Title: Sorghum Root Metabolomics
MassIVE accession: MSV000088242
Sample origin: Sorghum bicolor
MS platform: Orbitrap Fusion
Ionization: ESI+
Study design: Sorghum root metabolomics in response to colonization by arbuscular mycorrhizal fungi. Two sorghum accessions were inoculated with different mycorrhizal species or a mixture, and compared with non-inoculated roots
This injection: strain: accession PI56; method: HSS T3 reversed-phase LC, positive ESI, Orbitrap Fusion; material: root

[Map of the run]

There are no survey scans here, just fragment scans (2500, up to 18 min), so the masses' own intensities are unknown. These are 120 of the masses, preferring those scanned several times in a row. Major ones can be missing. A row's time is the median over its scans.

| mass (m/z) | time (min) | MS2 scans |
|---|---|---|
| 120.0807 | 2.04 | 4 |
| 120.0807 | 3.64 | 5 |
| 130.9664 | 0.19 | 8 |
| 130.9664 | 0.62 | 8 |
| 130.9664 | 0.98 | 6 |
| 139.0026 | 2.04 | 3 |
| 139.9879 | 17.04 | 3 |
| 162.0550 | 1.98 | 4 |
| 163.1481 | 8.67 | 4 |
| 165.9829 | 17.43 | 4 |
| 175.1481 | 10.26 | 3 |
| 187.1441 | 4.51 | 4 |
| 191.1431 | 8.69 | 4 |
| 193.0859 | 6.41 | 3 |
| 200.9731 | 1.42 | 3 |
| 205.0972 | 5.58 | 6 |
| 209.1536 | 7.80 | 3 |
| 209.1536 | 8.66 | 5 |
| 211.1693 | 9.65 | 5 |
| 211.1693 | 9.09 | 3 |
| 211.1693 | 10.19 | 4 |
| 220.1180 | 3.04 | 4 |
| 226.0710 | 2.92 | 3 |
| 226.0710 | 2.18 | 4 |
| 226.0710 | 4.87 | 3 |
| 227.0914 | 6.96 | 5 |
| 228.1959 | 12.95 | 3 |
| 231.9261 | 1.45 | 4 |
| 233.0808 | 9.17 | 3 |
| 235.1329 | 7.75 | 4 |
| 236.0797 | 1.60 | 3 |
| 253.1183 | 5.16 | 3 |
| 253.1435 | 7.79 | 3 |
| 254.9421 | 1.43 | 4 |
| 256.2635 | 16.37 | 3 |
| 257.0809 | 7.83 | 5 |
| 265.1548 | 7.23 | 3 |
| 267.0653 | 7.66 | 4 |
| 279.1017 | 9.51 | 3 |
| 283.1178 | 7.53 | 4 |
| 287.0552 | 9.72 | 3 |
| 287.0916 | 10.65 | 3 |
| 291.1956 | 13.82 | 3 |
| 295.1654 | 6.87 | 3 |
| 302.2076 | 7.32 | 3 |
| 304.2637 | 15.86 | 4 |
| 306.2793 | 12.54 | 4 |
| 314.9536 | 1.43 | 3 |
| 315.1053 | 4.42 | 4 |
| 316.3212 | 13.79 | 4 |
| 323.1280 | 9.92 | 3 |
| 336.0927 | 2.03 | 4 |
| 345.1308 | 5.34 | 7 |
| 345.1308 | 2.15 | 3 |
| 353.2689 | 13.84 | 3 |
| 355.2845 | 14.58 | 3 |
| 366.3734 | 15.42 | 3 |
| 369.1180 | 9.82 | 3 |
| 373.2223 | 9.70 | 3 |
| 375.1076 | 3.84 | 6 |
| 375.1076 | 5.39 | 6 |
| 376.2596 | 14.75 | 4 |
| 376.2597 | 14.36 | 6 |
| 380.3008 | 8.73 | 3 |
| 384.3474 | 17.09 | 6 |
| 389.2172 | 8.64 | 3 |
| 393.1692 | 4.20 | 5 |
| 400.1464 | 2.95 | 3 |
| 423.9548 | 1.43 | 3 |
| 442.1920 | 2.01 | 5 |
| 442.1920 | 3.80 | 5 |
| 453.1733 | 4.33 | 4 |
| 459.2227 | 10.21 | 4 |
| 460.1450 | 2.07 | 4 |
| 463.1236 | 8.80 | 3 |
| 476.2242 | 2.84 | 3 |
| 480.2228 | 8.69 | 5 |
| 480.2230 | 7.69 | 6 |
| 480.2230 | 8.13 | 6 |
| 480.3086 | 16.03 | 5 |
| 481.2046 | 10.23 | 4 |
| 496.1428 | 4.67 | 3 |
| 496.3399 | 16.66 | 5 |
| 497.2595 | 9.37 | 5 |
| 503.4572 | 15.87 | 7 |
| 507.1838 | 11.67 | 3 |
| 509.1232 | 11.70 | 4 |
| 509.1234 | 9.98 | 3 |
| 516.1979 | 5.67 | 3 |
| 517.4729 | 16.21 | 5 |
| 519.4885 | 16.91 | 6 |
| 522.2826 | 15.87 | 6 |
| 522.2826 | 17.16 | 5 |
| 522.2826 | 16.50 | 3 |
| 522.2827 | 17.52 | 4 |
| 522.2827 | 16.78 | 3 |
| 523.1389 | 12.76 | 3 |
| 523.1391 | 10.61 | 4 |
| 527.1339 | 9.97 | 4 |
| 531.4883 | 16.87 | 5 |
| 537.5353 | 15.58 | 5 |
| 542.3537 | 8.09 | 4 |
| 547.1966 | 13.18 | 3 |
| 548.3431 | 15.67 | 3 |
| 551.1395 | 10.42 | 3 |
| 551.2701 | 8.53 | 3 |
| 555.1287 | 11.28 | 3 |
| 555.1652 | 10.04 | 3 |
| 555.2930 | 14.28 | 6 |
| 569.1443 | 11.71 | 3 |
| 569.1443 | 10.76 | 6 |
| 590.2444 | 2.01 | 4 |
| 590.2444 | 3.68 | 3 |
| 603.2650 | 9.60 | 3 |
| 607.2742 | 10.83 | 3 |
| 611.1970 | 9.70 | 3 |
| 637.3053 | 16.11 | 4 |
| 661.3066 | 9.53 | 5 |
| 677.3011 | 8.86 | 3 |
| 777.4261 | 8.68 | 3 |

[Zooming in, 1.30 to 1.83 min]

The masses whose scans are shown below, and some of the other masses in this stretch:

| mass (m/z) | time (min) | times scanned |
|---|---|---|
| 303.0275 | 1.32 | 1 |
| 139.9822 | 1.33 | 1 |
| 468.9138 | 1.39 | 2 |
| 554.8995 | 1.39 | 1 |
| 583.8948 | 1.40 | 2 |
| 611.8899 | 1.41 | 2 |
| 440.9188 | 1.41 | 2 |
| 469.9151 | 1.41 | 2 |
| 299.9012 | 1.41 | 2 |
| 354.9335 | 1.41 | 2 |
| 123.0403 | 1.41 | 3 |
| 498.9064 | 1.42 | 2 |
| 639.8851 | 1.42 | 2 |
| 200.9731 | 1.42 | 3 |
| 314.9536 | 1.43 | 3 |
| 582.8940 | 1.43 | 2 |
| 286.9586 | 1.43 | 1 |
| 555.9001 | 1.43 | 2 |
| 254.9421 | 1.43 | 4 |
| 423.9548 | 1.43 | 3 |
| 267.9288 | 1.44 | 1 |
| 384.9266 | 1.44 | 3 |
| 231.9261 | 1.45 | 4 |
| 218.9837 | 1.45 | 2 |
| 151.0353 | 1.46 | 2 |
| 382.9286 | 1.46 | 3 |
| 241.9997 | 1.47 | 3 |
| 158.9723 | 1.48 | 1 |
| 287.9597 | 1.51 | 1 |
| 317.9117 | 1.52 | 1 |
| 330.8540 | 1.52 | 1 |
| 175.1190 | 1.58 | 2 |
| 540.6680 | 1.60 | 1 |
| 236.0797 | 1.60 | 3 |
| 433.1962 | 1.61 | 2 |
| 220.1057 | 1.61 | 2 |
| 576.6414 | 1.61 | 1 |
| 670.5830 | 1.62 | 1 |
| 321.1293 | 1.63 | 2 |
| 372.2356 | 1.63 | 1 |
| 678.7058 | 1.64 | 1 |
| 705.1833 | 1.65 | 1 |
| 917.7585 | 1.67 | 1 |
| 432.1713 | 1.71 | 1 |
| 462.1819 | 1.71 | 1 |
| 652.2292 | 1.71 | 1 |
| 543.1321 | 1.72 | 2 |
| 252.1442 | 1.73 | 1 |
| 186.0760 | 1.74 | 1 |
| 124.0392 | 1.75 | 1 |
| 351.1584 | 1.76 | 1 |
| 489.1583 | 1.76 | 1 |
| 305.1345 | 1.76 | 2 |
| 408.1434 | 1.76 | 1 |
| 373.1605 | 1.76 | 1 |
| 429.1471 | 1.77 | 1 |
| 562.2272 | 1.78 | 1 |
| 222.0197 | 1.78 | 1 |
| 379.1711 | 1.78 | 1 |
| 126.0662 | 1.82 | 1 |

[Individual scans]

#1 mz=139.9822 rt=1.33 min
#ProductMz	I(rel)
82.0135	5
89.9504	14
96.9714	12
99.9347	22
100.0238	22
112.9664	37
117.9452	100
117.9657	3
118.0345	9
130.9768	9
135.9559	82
Likely inorganic or metal-containing ion.

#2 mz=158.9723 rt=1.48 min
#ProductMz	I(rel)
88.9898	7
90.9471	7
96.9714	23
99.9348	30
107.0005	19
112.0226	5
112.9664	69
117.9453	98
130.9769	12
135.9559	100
Likely inorganic or metal-containing ion.

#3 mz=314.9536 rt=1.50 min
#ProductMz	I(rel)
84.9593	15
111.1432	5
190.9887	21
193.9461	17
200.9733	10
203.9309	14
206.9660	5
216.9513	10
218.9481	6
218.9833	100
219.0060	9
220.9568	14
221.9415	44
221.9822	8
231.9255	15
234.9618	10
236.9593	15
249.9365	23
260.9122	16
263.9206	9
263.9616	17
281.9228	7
Likely inorganic or metal-containing ion.

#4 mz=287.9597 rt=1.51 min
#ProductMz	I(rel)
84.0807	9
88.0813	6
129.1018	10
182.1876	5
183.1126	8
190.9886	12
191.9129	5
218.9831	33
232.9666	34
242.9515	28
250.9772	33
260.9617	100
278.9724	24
Likely inorganic or metal-containing ion.

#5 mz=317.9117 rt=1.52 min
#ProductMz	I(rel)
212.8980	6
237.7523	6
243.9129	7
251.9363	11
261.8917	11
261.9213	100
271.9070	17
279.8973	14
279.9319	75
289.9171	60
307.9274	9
Likely inorganic or metal-containing ion.

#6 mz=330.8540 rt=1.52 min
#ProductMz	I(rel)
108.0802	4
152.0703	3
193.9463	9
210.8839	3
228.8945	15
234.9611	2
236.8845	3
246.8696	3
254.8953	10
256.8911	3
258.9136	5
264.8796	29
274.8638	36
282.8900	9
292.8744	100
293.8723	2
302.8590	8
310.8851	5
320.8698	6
Likely inorganic or metal-containing ion.

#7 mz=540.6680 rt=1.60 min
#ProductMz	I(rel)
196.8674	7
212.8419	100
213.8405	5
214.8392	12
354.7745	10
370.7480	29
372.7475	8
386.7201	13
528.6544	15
Likely inorganic or metal-containing ion.

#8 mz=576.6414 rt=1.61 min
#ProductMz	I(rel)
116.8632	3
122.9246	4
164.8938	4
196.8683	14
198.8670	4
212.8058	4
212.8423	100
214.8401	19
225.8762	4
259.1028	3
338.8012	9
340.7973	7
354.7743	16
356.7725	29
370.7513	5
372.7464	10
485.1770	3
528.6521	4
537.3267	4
Likely inorganic or metal-containing ion.

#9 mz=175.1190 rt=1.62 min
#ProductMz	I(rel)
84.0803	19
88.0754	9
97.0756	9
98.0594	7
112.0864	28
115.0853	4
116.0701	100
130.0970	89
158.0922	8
[M+H]+ of C6H14N4O2: Arginine, NC(N)=NCCCC(N)C(=O)O.
Fragment ions: m/z 84.0803 C5H10N+; m/z 88.0754 C4H10NO+; m/z 97.0756 C5H9N2+; m/z 98.0594 C5H8NO+; m/z 112.0864 C5H10N3+; m/z 115.0853 C5H11N2O+; m/z 116.0701 C5H10NO2+; m/z 130.0970 C5H12N3O+; m/z 158.0922 C6H12N3O2+
Structure candidates for C6H14N4O2 [M+H]+, most likely first: Arginine, NC(N)=NCCCC(N)C(=O)O (91%); not listed (9%)

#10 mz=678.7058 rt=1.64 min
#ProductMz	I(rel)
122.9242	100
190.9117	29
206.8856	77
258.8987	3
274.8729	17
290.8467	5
Likely inorganic or metal-containing ion.

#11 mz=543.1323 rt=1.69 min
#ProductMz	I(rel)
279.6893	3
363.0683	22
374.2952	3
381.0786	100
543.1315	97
Ion formula C21H28NaO15+; adduct and structure open.
Fragment ions: m/z 363.0683 C15H16NaO9+; m/z 381.0786 C15H18NaO10+; m/z 543.1315 precursor

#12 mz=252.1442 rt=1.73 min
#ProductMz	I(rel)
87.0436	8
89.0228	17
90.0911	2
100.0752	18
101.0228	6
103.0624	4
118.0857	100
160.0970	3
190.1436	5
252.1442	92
Tentative composition C10H22NO6+.
Fragment ions: m/z 87.0436 C4H7O2+; m/z 89.0228 C3H5O3+; m/z 100.0752 C5H10NO+; m/z 101.0228 C4H5O3+; m/z 118.0857 C5H12NO2+; m/z 190.1436 C9H20NO3+; m/z 252.1442 precursor

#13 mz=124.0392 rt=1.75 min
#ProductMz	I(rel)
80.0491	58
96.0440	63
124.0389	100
Likely nicotinic acid, O=C(O)c1cccnc1 (C6H5NO2, [M+H]+). Class: Pyridines and derivatives.
Fragment ions: m/z 80.0491 C5H6N+; m/z 96.0440 C5H6NO+; m/z 124.0389 precursor
Structure candidates for C6H5NO2 [M+H]+, most likely first: nicotinic acid, O=C(O)c1cccnc1 (76%); Isonicotinic acid, O=C(O)c1ccncc1 (10%); not listed (14%)

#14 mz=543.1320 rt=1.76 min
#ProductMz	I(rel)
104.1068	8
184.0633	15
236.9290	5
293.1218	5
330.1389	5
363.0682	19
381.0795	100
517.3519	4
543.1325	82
Tentative composition C21H28NaO15+.
Fragment ions: m/z 293.1218 C12H21O8+; m/z 363.0682 C15H16NaO9+; m/z 381.0795 C17H17O10+; m/z 543.1325 precursor

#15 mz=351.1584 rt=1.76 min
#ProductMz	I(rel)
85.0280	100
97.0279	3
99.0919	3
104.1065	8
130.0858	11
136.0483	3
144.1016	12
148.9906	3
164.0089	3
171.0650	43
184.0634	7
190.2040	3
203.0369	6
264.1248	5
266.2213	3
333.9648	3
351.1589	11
Tentative composition C14H27N2O6S+.
Fragment ions: m/z 85.0280 C4H5O2+; m/z 104.1065 C5H14NO+; m/z 130.0858 C6H12NO2+; m/z 144.1016 C7H14NO2+; m/z 171.0650 C8H11O4+; m/z 184.0634 C5H14NO4S+; m/z 203.0369 C8H11O4S+; m/z 264.1248 C11H22NO4S+; m/z 351.1589 precursor
Structure candidates for C14H26N2O6S [M+H]+, most likely first: CC(CC(=O)OC(CC(=O)[O-])C[N+](C)(C)C)SCC(N)C(=O)O (in silico) (12%); not listed (88%)

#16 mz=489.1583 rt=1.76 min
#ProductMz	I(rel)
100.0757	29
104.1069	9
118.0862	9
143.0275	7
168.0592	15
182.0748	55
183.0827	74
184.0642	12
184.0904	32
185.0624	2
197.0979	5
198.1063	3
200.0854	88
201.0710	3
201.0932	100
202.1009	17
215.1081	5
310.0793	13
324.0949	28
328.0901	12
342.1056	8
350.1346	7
Low-mass fragments fit 118.0862 C5H12NO2+, 104.1069 C5H14NO+, 100.0757 C5H10NO+.

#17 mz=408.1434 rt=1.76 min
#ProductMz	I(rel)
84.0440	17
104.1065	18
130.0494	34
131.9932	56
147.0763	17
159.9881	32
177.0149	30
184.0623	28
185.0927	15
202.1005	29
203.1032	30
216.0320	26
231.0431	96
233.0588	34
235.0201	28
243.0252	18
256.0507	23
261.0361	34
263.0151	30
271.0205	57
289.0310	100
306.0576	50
Low-mass fragments fit 147.0763 C5H11N2O3+, 130.0494 C5H8NO3+, 104.1065 C5H14NO+, 84.0440 C4H6NO+.

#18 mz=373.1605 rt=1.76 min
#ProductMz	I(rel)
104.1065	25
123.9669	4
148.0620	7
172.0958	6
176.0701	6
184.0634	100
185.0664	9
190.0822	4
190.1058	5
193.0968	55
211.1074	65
Mass differences fit C6H10O5 to 211.1074, C6H12O6 to 193.0968. Low-mass fragments fit 172.0958 C8H14NO3+, 104.1065 C5H14NO+.

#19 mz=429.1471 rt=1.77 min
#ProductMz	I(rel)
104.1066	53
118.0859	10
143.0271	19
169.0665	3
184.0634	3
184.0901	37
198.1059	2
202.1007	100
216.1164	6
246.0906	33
Low-mass fragments fit 118.0859 C5H12NO2+, 104.1066 C5H14NO+.

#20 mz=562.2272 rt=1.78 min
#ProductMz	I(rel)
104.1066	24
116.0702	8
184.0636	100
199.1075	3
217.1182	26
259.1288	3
Low-mass fragments fit 116.0702 C5H10NO2+, 104.1066 C5H14NO+.

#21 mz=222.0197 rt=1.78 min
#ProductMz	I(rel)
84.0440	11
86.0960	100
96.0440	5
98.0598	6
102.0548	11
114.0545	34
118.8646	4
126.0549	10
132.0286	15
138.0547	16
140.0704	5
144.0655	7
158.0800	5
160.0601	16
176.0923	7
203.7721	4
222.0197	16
Low-mass fragments fit 102.0548 C4H8NO2+, 96.0440 C5H6NO+, 84.0440 C4H6NO+.

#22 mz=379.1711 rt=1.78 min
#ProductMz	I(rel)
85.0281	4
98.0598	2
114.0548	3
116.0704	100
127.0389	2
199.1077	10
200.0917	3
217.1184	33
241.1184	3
C15H27N2O9+; most likely C15H26N2O9 as [M+H]+. No structure assigned.
Fragment ions: m/z 116.0704 C5H10NO2+; m/z 199.1077 C9H15N2O3+; m/z 217.1184 C9H17N2O4+

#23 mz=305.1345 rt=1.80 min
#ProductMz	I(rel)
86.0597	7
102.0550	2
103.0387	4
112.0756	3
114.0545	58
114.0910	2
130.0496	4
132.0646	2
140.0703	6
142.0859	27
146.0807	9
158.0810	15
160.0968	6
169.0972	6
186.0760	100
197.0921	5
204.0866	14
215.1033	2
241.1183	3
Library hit: Deoxymugineic acid (DMA); C12H20N2O7; [M+H]+; O=C(O)C(O)CCNC(CCN1CCC1C(=O)O)C(=O)O.
Fragment ions: m/z 86.0597 C4H8NO+; m/z 102.0550 C4H8NO2+; m/z 103.0387 C4H7O3+; m/z 112.0756 C6H10NO+; m/z 114.0545 C5H8NO2+; m/z 130.0496 C5H8NO3+; m/z 132.0646 C5H10NO3+; m/z 140.0703 C7H10NO2+; m/z 142.0859 C7H12NO2+; m/z 146.0807 C6H12NO3+; m/z 158.0810 C7H12NO3+; m/z 160.0968 C7H14NO3+; m/z 169.0972 C8H13N2O2+; m/z 186.0760 C8H12NO4+; m/z 197.0921 C9H13N2O3+; m/z 204.0866 C8H14NO5+; m/z 241.1183 C11H17N2O4+

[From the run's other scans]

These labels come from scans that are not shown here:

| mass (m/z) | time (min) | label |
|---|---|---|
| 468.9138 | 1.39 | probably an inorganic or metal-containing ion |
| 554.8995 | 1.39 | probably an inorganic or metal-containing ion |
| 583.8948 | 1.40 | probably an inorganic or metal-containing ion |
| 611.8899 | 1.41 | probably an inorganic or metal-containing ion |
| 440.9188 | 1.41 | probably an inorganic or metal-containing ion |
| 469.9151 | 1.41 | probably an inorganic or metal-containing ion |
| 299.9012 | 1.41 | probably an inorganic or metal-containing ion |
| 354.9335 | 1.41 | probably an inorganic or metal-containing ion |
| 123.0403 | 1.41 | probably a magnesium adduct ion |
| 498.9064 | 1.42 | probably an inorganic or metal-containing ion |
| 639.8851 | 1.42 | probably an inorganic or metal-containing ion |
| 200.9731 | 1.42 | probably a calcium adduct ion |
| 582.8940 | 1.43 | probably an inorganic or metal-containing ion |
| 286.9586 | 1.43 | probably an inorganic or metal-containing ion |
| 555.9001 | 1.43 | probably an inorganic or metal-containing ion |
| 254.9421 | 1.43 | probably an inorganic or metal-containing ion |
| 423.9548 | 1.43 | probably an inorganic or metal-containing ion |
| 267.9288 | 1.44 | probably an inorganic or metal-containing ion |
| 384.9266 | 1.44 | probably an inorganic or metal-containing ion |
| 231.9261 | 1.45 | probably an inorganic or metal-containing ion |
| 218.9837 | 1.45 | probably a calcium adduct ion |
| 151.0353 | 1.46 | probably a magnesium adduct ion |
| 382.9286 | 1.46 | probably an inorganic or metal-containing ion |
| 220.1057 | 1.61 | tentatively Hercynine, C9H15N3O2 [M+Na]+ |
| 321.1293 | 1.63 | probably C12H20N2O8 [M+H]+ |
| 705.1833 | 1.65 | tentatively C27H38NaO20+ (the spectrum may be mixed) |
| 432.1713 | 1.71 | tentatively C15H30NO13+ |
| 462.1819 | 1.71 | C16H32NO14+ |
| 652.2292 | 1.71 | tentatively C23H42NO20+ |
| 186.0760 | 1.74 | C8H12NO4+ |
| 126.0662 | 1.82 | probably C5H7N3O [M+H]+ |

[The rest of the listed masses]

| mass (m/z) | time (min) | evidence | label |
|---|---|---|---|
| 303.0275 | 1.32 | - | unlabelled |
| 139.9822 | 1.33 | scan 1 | probably an inorganic or metal-containing ion |
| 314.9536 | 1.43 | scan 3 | probably an inorganic or metal-containing ion |
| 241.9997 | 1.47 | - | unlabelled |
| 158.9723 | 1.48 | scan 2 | probably an inorganic or metal-containing ion |
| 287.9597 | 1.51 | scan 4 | probably an inorganic or metal-containing ion |
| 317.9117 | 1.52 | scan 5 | probably an inorganic or metal-containing ion |
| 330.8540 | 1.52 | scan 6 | probably an inorganic or metal-containing ion |
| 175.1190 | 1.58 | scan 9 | Arginine, C6H14N4O2 [M+H]+ |
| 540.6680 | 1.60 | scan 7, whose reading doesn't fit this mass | unlabelled |
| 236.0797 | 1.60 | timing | probably [M+K]+ of the molecule that gives 220.1057 (tentatively Hercynine) |
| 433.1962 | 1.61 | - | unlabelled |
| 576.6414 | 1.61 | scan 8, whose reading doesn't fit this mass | unlabelled |
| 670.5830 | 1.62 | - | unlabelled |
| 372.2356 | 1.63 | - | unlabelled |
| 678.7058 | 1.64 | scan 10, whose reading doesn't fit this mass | unlabelled |
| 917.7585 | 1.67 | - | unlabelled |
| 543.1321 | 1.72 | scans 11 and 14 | C21H28NaO15+ |
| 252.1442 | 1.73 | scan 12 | tentatively C10H22NO6+ |
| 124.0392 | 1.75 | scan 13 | likely nicotinic acid, C6H5NO2 [M+H]+ |
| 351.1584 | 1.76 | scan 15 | tentatively C14H27N2O6S+ |
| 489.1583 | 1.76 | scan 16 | unlabelled |
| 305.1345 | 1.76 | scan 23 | putatively Deoxymugineic acid (DMA), C12H20N2O7 [M+H]+ |
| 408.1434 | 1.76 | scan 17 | unlabelled |
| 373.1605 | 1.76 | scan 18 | unlabelled |
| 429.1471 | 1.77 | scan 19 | unlabelled |
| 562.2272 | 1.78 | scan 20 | unlabelled |
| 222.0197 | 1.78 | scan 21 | unlabelled |
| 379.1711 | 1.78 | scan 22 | probably C15H26N2O9 [M+H]+ |

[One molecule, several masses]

- At 1.61 min, 2 masses probably come from one molecule, tentatively Hercynine (C9H15N3O2): 220.1057 [M+Na]+ and 236.0797 [M+K]+.